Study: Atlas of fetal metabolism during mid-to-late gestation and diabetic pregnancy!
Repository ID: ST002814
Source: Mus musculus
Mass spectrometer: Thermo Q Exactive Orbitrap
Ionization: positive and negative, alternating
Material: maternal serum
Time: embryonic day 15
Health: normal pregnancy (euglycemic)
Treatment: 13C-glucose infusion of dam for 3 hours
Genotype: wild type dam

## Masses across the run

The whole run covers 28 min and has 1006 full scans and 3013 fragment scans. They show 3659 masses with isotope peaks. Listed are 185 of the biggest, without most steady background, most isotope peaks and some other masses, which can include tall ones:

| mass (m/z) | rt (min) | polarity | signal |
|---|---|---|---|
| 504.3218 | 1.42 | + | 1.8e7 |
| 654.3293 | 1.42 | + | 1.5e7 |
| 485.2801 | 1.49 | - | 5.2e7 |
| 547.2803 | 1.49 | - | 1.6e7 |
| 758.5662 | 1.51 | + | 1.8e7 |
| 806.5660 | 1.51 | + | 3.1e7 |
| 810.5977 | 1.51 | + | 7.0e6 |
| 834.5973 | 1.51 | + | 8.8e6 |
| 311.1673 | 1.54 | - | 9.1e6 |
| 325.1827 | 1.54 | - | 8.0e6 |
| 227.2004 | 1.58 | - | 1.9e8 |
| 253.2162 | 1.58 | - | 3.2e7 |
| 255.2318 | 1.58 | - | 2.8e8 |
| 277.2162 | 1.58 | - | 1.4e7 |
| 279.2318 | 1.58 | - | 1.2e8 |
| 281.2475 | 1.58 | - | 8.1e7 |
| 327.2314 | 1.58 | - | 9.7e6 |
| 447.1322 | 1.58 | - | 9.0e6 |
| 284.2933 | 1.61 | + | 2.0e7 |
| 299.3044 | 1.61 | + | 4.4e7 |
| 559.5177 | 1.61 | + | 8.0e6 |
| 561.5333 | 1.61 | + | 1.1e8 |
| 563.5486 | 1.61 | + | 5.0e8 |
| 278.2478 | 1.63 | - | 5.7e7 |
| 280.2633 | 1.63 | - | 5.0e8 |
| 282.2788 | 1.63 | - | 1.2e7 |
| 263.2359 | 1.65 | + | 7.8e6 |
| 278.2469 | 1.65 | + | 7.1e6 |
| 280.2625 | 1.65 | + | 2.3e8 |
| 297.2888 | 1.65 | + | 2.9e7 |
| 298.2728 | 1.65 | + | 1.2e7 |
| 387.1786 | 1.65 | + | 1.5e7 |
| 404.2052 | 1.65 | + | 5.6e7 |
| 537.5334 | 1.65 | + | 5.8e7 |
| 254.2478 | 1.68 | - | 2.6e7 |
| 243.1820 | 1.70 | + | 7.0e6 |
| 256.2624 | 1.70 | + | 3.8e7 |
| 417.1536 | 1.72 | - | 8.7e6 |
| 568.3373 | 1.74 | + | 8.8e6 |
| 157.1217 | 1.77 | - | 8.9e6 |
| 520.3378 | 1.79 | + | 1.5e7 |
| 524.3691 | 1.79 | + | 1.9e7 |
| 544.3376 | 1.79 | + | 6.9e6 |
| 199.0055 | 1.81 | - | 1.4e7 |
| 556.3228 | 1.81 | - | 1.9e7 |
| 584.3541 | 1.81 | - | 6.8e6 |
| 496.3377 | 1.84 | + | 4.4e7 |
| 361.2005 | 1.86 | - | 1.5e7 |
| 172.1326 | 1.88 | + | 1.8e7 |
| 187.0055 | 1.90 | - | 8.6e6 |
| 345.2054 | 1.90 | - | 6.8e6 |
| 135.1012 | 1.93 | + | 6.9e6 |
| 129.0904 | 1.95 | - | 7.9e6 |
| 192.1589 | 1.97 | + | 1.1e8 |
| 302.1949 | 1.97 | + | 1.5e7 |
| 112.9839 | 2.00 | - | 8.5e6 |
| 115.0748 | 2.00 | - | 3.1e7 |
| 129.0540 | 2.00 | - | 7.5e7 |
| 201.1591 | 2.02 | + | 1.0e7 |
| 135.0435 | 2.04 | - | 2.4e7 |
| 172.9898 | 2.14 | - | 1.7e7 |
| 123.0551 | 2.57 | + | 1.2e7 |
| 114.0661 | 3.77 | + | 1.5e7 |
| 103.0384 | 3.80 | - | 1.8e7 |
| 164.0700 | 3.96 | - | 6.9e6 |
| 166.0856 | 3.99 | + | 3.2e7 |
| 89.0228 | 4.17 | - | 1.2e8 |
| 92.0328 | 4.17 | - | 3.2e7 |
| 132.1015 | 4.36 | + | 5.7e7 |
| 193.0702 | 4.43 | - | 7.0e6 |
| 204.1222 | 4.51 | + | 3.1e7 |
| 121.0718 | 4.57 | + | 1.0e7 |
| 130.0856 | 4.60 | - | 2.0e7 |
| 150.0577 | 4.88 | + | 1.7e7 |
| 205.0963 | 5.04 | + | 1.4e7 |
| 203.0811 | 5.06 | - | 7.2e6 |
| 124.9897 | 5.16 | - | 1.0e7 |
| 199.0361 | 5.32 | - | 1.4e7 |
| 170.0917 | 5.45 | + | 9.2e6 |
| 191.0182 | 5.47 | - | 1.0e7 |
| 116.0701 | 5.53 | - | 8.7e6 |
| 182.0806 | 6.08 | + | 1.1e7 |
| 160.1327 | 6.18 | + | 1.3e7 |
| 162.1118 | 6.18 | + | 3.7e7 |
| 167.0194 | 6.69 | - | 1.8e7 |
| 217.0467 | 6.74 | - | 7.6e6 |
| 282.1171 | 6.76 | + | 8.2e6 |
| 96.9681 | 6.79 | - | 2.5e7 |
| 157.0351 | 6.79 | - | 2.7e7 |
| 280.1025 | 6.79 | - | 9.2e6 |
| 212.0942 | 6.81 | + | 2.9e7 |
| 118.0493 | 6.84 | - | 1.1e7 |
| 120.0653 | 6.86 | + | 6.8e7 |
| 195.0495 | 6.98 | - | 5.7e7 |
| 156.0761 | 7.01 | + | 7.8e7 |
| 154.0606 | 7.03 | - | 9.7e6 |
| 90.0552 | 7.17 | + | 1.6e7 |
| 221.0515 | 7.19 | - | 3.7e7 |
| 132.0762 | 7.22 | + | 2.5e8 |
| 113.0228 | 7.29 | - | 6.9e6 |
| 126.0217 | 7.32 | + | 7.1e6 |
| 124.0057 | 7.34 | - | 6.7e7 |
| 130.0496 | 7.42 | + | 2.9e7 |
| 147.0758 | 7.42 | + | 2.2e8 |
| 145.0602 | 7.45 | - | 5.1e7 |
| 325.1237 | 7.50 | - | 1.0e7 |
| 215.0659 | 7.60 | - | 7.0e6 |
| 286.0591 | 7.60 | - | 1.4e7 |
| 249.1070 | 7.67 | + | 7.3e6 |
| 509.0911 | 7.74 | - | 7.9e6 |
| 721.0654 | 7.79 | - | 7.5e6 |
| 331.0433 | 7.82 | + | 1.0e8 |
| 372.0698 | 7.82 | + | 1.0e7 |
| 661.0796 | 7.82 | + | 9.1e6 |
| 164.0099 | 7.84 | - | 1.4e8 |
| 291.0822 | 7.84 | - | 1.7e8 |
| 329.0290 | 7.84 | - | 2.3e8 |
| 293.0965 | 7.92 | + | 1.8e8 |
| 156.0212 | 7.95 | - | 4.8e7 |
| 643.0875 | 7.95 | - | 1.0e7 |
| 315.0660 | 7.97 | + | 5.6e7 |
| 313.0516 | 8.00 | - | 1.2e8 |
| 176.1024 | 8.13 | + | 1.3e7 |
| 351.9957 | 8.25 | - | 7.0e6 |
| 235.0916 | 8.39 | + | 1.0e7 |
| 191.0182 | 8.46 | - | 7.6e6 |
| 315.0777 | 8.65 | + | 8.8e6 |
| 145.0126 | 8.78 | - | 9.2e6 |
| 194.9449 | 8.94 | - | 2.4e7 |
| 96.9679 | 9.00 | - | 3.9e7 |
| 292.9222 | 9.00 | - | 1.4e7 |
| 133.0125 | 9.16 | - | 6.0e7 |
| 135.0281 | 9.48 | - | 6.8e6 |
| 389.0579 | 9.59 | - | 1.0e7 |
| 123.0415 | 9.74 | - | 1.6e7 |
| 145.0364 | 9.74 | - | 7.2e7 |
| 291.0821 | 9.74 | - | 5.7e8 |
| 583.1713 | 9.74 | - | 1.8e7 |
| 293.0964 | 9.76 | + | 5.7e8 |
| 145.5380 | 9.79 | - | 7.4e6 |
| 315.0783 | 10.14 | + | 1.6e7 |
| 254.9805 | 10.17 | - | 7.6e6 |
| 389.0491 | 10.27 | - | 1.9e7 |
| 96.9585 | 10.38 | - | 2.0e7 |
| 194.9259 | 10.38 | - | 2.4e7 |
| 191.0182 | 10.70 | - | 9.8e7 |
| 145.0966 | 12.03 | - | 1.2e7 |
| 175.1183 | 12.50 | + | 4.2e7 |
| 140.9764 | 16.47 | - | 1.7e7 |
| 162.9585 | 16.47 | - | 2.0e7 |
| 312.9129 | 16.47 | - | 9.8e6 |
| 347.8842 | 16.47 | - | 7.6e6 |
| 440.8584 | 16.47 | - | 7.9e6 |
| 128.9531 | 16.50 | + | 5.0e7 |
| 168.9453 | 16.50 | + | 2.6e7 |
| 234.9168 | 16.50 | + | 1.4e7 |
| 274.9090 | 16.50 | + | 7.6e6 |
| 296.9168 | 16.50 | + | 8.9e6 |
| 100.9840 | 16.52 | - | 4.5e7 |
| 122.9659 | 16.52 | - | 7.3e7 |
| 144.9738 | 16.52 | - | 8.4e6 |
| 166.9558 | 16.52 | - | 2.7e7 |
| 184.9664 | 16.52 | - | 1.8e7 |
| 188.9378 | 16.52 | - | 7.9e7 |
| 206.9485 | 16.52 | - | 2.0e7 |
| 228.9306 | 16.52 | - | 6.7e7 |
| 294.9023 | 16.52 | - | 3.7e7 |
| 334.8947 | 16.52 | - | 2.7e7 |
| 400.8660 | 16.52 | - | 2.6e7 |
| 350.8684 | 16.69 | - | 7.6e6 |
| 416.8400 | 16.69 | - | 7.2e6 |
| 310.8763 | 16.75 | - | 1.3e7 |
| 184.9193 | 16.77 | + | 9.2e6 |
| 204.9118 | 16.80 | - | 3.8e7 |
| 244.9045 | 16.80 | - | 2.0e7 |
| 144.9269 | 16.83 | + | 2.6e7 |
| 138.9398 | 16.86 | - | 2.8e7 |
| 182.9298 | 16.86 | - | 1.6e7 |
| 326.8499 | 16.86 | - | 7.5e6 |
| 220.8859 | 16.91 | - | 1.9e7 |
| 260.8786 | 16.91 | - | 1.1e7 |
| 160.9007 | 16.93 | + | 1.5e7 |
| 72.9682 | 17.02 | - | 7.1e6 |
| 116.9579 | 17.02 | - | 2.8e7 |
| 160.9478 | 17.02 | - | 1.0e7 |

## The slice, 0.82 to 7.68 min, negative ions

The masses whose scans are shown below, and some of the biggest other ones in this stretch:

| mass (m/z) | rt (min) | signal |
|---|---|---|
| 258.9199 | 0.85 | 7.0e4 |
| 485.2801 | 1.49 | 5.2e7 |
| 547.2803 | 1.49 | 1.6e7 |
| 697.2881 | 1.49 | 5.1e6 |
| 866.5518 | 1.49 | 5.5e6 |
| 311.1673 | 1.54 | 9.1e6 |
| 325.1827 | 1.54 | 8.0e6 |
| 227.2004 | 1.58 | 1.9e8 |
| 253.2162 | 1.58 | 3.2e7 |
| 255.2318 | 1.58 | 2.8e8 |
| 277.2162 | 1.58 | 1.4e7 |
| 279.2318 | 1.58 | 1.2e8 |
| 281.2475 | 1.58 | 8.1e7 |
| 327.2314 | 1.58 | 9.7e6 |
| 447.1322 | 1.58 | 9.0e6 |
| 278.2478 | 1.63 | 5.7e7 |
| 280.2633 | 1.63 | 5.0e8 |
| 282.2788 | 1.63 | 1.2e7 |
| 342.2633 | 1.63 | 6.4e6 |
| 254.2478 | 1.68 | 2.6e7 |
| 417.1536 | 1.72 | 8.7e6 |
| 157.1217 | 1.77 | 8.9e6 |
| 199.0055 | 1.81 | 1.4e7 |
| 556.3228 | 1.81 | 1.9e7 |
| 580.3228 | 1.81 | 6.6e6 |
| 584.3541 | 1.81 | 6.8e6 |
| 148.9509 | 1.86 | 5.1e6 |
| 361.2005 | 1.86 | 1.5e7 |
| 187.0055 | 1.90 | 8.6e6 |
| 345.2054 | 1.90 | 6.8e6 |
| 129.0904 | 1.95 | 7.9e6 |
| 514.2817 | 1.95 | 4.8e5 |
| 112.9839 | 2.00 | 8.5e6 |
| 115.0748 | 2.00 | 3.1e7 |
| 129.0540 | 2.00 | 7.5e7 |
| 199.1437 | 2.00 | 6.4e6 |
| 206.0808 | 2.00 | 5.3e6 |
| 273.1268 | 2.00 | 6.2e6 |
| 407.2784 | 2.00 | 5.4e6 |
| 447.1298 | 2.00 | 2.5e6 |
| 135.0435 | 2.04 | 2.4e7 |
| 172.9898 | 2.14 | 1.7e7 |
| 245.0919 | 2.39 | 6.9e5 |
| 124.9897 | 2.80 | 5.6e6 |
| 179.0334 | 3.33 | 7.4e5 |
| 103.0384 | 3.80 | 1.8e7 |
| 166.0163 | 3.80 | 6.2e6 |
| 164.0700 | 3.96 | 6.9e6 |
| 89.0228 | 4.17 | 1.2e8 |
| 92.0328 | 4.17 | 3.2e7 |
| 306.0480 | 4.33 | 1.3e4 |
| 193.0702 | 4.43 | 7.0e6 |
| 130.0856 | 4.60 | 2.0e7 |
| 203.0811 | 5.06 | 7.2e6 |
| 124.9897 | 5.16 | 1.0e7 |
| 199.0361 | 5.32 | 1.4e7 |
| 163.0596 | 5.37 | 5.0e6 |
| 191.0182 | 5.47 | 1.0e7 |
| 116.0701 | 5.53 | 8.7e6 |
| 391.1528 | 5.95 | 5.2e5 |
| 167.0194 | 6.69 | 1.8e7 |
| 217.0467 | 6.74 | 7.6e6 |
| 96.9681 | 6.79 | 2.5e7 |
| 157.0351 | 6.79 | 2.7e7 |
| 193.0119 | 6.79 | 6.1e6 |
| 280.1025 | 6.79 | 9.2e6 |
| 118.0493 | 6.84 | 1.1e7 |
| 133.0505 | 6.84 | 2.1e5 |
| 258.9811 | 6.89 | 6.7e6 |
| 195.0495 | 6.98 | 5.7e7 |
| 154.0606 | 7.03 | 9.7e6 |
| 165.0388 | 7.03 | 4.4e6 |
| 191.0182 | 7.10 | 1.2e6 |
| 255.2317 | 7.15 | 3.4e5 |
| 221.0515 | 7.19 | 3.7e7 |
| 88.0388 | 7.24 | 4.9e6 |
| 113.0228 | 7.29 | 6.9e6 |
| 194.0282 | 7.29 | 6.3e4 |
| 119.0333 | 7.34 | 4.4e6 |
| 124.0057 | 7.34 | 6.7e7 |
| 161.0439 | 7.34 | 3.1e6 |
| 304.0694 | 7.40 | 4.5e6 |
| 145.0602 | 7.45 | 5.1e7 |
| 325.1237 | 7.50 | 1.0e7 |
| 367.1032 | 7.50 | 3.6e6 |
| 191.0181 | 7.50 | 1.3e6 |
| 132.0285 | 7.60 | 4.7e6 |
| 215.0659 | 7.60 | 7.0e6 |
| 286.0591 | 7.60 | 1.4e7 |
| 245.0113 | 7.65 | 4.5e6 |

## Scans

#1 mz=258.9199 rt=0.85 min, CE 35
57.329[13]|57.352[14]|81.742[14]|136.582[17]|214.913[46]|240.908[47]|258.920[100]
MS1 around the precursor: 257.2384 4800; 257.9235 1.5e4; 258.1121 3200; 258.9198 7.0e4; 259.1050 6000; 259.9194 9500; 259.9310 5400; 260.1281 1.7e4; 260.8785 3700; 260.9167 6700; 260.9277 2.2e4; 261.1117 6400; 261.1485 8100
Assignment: Likely inorganic or metal-containing ion.

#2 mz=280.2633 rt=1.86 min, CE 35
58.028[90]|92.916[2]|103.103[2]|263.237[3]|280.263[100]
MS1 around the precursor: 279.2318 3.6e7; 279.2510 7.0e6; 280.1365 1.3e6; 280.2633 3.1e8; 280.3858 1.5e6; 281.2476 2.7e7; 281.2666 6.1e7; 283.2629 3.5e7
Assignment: Composition C18H34NO-; not identified further.

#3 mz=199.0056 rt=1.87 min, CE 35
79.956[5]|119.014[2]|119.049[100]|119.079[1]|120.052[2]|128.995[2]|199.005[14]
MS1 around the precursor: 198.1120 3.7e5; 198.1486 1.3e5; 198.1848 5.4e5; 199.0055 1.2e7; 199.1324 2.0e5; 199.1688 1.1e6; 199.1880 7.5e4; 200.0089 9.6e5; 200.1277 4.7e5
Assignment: Composition C8H7O4S-; not identified further. This scan alone may not settle the call. Some main peaks are unassigned, so the spectrum may be mixed.

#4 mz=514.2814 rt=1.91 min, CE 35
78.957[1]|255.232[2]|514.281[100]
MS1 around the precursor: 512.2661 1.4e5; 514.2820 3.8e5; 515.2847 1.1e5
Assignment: Ion formula probably C26H44NO7S-.
Annotated peaks:
- 514.281 C26H44NO7S- (precursor)
- 255.232 C16H31O2-

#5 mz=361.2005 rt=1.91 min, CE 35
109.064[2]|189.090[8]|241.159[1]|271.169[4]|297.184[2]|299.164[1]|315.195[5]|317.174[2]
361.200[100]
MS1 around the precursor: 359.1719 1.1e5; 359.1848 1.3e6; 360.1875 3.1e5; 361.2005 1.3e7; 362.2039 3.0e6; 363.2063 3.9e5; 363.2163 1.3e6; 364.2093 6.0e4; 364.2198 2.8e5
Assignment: Composition C21H29O5-; not identified further.
Annotated peaks:
- 361.200 C21H29O5- (precursor)
- 317.174 C19H25O4-
- 315.195 C20H27O3-
- 299.164 C19H23O3-
- 297.184 C20H25O2-
- 271.169 C18H23O2-
- 241.159 C17H21O-

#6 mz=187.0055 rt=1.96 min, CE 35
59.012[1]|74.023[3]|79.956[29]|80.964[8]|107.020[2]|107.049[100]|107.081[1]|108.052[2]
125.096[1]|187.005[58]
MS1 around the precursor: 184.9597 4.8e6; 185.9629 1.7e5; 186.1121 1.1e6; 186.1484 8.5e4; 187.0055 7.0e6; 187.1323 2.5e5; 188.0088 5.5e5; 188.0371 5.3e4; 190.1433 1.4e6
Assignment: Ion formula probably C7H7O4S-. This spectrum alone may not be enough to confirm it. Some main peaks are unassigned, so the spectrum may be mixed.

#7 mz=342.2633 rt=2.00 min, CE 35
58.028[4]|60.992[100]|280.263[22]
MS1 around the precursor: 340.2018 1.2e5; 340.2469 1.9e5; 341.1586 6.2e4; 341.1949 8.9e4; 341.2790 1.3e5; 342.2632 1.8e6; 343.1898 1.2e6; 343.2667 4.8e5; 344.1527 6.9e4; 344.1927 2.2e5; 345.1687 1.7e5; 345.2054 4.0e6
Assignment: Composition C19H36NO4-; not identified further. This ion alone may not settle the call. Some main peaks are unassigned, so the spectrum may be mixed.

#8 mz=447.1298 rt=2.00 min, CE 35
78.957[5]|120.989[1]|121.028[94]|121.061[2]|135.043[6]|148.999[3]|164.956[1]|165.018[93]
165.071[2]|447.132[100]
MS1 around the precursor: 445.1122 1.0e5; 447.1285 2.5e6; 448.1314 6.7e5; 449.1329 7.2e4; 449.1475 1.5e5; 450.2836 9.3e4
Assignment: Ranked ion formulas (unconfirmed): C23H19N4O6-, score 0.24. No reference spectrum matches.

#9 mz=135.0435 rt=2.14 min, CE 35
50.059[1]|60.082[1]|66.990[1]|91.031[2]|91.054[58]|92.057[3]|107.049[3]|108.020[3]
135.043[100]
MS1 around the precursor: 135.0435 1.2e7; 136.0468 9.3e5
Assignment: Neutral losses: CO2 to 91.054. By mass alone: 108.020 C4H2N3O-. No formula scored well. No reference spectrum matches.

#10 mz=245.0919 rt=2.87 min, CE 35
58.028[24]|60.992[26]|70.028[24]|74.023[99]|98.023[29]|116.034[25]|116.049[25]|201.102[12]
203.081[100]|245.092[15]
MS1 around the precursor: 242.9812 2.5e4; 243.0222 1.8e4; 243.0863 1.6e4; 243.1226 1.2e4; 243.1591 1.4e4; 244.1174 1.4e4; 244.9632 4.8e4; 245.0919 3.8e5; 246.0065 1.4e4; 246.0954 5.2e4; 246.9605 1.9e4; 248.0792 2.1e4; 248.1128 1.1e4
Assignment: Ion formula probably C13H13N2O3-. This spectrum alone may not be enough to confirm it. Some main peaks are unassigned, so the spectrum may be mixed.

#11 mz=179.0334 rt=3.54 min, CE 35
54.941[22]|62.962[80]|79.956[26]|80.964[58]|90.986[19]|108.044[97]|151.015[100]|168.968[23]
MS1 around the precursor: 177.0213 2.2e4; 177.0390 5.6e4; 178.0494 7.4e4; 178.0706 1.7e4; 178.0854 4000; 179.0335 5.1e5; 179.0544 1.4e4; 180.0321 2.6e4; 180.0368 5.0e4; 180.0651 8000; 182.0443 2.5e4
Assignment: Likely inorganic or metal-containing ion.

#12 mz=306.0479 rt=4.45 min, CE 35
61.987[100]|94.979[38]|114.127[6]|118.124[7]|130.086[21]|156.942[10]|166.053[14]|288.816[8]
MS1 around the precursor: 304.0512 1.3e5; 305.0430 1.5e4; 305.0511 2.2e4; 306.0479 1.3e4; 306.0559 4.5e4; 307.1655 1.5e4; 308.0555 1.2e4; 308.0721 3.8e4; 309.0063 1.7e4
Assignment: Likely inorganic or metal-containing ion. The spectrum may be mixed.

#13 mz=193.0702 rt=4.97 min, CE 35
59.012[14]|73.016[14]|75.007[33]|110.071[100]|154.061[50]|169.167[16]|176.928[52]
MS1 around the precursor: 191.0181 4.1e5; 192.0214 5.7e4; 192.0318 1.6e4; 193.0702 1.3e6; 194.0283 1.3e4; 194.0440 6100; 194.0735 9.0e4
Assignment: Composition C7H13O6-; not identified further. This scan alone may not settle the call. Some main peaks are unassigned, so the spectrum may be mixed.

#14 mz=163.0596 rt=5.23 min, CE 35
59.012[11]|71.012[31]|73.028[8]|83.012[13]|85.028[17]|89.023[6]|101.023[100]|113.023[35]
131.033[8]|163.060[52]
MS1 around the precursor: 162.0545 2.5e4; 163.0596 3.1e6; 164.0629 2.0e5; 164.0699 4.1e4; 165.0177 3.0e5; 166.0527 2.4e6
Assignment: Composition C6H11O5-; not identified further. Some main peaks are unassigned, so the spectrum may be mixed.

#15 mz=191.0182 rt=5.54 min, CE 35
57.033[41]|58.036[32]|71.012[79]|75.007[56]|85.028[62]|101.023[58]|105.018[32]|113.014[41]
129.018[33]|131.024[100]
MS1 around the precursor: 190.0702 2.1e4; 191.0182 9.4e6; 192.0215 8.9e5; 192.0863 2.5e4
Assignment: Ion formula probably C6H7O7-. This scan alone may not settle the call. Some main peaks are unassigned, so the spectrum may be mixed.

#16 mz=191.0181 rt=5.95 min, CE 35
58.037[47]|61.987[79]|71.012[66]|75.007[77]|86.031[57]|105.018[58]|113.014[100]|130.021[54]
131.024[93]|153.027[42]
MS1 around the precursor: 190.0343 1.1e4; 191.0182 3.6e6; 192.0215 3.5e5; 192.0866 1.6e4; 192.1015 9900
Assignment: Ion formula probably C6H7O7-. This scan alone may not settle the call. Some main peaks are unassigned, so the spectrum may be mixed.

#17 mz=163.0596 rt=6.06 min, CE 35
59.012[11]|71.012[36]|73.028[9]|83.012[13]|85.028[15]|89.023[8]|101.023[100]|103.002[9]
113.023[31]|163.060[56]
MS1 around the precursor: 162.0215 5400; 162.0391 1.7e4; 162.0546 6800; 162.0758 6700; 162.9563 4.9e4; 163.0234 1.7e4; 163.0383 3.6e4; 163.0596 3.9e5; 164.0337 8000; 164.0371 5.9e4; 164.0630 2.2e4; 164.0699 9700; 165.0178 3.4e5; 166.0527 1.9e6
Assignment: Composition C6H11O5-; not identified further. Some main peaks are unassigned, so the spectrum may be mixed.

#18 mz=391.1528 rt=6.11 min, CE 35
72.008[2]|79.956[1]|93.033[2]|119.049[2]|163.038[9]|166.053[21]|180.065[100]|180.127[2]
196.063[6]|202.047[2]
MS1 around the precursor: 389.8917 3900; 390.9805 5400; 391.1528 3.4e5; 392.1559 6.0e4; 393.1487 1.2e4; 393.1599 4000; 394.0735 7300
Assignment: Ranked ion formulas (unconfirmed): C18H24N4O4P-, score 0.27. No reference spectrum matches.

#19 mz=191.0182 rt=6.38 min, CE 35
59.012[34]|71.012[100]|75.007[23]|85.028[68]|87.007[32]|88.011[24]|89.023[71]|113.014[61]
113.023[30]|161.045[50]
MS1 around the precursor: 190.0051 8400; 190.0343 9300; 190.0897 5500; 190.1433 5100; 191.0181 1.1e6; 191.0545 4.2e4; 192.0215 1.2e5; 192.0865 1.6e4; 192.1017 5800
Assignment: Ion formula probably C6H7O7-. This scan alone may not settle the call. Some main peaks are unassigned, so the spectrum may be mixed.

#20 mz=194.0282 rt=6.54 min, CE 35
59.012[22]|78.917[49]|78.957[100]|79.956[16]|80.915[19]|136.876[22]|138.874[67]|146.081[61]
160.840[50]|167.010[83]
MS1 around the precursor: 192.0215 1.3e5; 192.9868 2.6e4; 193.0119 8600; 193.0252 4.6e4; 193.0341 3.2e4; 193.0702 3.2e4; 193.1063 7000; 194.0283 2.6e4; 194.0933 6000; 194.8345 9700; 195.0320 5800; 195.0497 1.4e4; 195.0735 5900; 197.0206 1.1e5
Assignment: Likely inorganic or metal-containing ion.

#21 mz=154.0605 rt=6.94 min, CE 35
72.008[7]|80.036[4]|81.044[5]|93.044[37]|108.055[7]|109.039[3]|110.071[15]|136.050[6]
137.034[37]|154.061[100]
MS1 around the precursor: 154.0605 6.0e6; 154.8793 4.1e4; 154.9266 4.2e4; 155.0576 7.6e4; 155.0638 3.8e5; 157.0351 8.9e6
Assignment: Neutral losses: NH3 to 137.034, H2O to 136.050, CO2 to 110.071, CH2O2 to 108.055. No formula scored well. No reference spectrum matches.

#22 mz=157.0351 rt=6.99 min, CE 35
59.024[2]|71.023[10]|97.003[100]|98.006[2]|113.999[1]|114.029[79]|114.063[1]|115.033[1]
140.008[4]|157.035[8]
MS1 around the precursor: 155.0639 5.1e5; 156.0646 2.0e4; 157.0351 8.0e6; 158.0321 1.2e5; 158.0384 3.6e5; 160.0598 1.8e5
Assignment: Ion formula probably C4H5N4O3-. This spectrum alone may not be enough to confirm it. Some main peaks are unassigned, so the spectrum may be mixed.

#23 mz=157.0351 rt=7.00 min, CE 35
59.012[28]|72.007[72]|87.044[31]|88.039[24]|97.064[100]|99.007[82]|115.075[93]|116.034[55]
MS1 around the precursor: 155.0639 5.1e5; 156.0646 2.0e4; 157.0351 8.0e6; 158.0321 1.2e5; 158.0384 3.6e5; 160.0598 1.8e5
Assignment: Composition C4H5N4O3-; not identified further. Likely class: Azoles. This scan alone may not settle the call.

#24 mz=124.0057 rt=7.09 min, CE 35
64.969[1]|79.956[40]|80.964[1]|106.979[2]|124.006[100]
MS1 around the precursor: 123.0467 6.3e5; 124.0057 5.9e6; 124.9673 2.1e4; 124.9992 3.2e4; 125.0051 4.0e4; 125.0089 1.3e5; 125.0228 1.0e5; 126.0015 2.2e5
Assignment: Likely inorganic or metal-containing ion.

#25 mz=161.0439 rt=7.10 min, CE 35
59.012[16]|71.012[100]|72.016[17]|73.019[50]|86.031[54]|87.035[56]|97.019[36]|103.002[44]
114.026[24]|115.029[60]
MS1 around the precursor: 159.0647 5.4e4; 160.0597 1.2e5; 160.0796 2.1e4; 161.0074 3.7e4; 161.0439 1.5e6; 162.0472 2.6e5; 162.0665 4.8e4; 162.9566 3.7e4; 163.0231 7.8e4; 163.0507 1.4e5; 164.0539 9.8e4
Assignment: Ion formula probably C6H9O5-. This scan alone may not settle the call. Some main peaks are unassigned, so the spectrum may be mixed.

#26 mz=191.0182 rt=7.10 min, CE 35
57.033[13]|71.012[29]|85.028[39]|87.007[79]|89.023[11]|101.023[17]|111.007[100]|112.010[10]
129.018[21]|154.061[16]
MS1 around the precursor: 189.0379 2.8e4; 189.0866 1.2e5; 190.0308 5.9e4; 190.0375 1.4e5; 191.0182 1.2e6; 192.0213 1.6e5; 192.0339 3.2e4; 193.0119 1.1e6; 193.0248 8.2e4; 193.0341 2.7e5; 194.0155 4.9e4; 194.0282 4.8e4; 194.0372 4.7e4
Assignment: Composition C6H7O7-; not identified further. This scan alone may not settle the call. Some main peaks are unassigned, so the spectrum may be mixed.

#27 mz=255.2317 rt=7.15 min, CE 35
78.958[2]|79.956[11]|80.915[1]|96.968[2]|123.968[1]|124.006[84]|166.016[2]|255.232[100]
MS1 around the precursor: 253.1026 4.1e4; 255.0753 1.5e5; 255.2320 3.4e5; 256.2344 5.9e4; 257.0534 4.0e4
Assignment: Likely formula C16H32O2 ([M-H]-, ion C16H31O2-).

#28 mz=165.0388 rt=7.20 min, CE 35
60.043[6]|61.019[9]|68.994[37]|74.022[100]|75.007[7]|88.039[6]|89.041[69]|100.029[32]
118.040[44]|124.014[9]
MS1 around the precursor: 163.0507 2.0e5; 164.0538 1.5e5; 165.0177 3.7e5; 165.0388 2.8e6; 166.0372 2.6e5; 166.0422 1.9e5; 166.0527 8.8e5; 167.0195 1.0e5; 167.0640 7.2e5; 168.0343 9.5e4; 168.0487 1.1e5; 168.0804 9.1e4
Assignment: Composition C5H9O6-; not identified further. This scan alone may not settle the call. Some main peaks are unassigned, so the spectrum may be mixed.

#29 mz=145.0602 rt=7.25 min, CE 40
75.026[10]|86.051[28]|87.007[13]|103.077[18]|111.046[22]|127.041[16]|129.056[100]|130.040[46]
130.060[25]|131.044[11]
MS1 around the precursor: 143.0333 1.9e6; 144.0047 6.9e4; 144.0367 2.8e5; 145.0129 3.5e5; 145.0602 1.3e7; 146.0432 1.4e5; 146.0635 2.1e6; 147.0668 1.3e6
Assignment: No formula scored well. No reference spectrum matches.

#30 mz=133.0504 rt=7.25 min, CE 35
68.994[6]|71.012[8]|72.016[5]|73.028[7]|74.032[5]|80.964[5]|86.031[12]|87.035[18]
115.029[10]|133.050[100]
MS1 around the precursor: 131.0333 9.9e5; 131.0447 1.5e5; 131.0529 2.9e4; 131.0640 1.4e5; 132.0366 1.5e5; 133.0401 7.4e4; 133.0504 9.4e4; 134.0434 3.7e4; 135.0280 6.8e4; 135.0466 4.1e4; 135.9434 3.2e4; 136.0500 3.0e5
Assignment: Ion formula probably C5H9O4-. This scan alone may not settle the call.

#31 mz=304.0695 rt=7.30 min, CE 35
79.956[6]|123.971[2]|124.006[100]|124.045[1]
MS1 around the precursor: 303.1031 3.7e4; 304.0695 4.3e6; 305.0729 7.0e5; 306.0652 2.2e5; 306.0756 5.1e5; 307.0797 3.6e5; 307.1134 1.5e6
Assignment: Ion formula probably C8H18NO9S-. This ion alone may not settle the call. Some main peaks are unassigned, so the spectrum may be mixed.

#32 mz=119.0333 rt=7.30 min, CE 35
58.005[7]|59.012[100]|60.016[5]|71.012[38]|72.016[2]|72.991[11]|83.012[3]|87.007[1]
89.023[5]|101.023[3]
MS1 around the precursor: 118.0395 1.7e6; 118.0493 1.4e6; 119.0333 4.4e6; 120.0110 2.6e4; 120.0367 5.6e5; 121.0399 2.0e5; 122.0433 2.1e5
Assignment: Composition C4H7O4-; not identified further. Some main peaks are unassigned, so the spectrum may be mixed.

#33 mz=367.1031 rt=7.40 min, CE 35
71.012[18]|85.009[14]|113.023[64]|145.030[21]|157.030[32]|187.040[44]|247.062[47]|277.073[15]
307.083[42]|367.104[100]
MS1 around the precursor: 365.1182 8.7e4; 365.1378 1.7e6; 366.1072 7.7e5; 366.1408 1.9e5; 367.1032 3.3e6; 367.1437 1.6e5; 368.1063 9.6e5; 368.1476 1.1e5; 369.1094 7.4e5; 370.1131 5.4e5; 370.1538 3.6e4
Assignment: Neutral losses: C2H4O2 to 307.083, C6H12O6 to 187.040. Ranked ion formulas (unconfirmed): C18H15N4O5-, score 0.39. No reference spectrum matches.

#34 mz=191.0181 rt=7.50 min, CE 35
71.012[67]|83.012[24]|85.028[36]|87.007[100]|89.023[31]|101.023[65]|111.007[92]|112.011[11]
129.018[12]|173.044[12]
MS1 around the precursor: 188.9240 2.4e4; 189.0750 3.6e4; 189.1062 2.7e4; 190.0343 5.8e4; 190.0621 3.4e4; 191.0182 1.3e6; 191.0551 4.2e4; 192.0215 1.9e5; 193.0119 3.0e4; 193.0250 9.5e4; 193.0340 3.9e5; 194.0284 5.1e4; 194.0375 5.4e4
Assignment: Composition C6H7O7-; not identified further. Some main peaks are unassigned, so the spectrum may be mixed.

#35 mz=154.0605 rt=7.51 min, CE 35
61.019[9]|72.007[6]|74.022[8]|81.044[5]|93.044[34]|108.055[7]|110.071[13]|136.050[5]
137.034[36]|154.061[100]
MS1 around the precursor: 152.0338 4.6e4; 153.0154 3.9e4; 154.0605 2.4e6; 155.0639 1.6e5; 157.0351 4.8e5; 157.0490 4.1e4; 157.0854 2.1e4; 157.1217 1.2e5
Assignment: Neutral losses: NH3 to 137.034, H2O to 136.050, CO2 to 110.071, CH2O2 to 108.055. No formula scored well. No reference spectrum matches.

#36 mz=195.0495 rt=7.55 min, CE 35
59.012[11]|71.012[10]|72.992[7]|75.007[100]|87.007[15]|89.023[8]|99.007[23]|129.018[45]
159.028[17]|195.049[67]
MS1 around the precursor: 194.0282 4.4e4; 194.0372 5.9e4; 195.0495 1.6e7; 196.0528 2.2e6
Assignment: Composition C6H11O7-; not identified further. This scan alone may not settle the call. Some main peaks are unassigned, so the spectrum may be mixed.

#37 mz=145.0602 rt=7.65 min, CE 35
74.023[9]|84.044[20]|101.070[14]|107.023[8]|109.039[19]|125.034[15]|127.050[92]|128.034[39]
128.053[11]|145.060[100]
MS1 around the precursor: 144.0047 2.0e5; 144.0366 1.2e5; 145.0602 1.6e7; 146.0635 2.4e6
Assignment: Neutral losses: NH3 to 128.034, H2O to 127.050, 2 H2O to 109.039, CO2 to 101.070. No formula scored well. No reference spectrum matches.

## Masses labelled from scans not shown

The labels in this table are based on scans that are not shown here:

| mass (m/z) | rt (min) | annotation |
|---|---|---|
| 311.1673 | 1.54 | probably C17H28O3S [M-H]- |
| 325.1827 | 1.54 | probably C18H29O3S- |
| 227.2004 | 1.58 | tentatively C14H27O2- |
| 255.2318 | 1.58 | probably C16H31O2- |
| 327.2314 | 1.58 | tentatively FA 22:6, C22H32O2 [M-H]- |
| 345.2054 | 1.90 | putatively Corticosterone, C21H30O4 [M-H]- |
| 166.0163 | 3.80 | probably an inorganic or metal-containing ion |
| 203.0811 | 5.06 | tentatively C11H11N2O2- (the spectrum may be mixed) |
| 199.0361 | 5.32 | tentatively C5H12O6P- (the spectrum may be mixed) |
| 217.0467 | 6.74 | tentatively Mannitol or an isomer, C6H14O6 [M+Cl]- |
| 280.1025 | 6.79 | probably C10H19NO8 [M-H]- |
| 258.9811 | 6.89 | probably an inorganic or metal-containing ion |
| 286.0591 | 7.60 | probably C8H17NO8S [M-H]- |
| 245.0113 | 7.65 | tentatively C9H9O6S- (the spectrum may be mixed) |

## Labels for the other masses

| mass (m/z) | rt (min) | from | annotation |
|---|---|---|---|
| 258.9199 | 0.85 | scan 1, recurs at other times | probably an inorganic or metal-containing ion (perhaps background, or a peak's tail) |
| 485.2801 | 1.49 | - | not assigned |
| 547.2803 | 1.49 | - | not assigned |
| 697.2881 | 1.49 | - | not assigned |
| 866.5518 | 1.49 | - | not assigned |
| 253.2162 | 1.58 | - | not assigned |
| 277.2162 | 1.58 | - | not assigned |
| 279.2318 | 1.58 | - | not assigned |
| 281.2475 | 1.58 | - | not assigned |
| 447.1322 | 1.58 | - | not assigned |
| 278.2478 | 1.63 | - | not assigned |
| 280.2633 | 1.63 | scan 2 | probably C18H34NO- |
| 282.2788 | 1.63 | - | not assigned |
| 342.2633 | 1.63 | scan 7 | probably C19H36NO4- (the spectrum may be mixed) |
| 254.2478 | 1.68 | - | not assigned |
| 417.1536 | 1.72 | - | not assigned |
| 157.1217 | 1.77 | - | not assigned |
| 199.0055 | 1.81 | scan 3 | probably C8H7O4S- (the spectrum may be mixed) |
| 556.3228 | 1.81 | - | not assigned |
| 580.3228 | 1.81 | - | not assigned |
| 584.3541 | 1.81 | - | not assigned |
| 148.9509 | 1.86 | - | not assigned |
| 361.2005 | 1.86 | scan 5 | C21H29O5- |
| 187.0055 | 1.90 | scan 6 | tentatively C7H7O4S- (the spectrum may be mixed) |
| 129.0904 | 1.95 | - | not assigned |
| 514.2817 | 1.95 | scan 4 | tentatively C26H44NO7S- |
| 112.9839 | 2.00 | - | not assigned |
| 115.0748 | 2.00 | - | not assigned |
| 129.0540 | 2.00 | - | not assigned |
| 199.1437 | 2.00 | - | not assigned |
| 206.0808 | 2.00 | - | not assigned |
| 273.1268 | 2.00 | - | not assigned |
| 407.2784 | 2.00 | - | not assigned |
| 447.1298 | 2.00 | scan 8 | not assigned |
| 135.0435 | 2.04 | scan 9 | not assigned |
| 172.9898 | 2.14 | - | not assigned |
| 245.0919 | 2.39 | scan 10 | tentatively C13H13N2O3- (the spectrum may be mixed) |
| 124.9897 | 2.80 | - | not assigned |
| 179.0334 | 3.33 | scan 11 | probably an inorganic or metal-containing ion |
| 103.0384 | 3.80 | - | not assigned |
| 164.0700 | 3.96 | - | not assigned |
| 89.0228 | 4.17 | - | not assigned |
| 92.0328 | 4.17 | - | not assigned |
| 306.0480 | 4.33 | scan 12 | probably an inorganic or metal-containing ion |
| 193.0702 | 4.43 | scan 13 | probably C7H13O6- (the spectrum may be mixed) |
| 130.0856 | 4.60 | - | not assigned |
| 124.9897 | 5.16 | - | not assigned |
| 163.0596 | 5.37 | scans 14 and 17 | probably C6H11O5- (the spectrum may be mixed) |
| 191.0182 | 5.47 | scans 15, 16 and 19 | tentatively C6H7O7- (the spectrum may be mixed) |
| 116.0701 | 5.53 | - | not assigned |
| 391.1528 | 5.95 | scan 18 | not assigned |
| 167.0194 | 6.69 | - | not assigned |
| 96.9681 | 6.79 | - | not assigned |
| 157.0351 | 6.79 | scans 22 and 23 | tentatively C4H5N4O3- (the spectrum may be mixed) |
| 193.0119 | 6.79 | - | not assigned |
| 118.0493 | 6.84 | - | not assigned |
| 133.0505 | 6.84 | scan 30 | tentatively C5H9O4- |
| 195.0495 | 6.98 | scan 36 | probably C6H11O7- (the spectrum may be mixed) |
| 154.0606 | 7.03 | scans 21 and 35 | not assigned |
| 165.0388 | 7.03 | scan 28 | probably C5H9O6- (the spectrum may be mixed) |
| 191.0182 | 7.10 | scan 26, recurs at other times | probably C6H7O7- (the spectrum may be mixed) (perhaps background, or a peak's tail) |
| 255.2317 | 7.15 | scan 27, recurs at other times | probably C16H32O2 [M-H]- (perhaps background, or a peak's tail) |
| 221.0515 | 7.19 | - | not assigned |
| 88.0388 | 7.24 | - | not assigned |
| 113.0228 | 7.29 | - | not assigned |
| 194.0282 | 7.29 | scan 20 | probably an inorganic or metal-containing ion |
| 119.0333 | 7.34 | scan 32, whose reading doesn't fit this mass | not assigned |
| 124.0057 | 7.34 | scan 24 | probably an inorganic or metal-containing ion |
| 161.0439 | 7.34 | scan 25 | tentatively C6H9O5- (the spectrum may be mixed) |
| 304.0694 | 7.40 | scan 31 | tentatively C8H18NO9S- (the spectrum may be mixed) |
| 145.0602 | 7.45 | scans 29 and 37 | not assigned |
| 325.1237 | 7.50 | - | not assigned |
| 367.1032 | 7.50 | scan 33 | not assigned |
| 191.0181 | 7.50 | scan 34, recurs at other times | probably C6H7O7- (the spectrum may be mixed) (perhaps background, or a peak's tail) |
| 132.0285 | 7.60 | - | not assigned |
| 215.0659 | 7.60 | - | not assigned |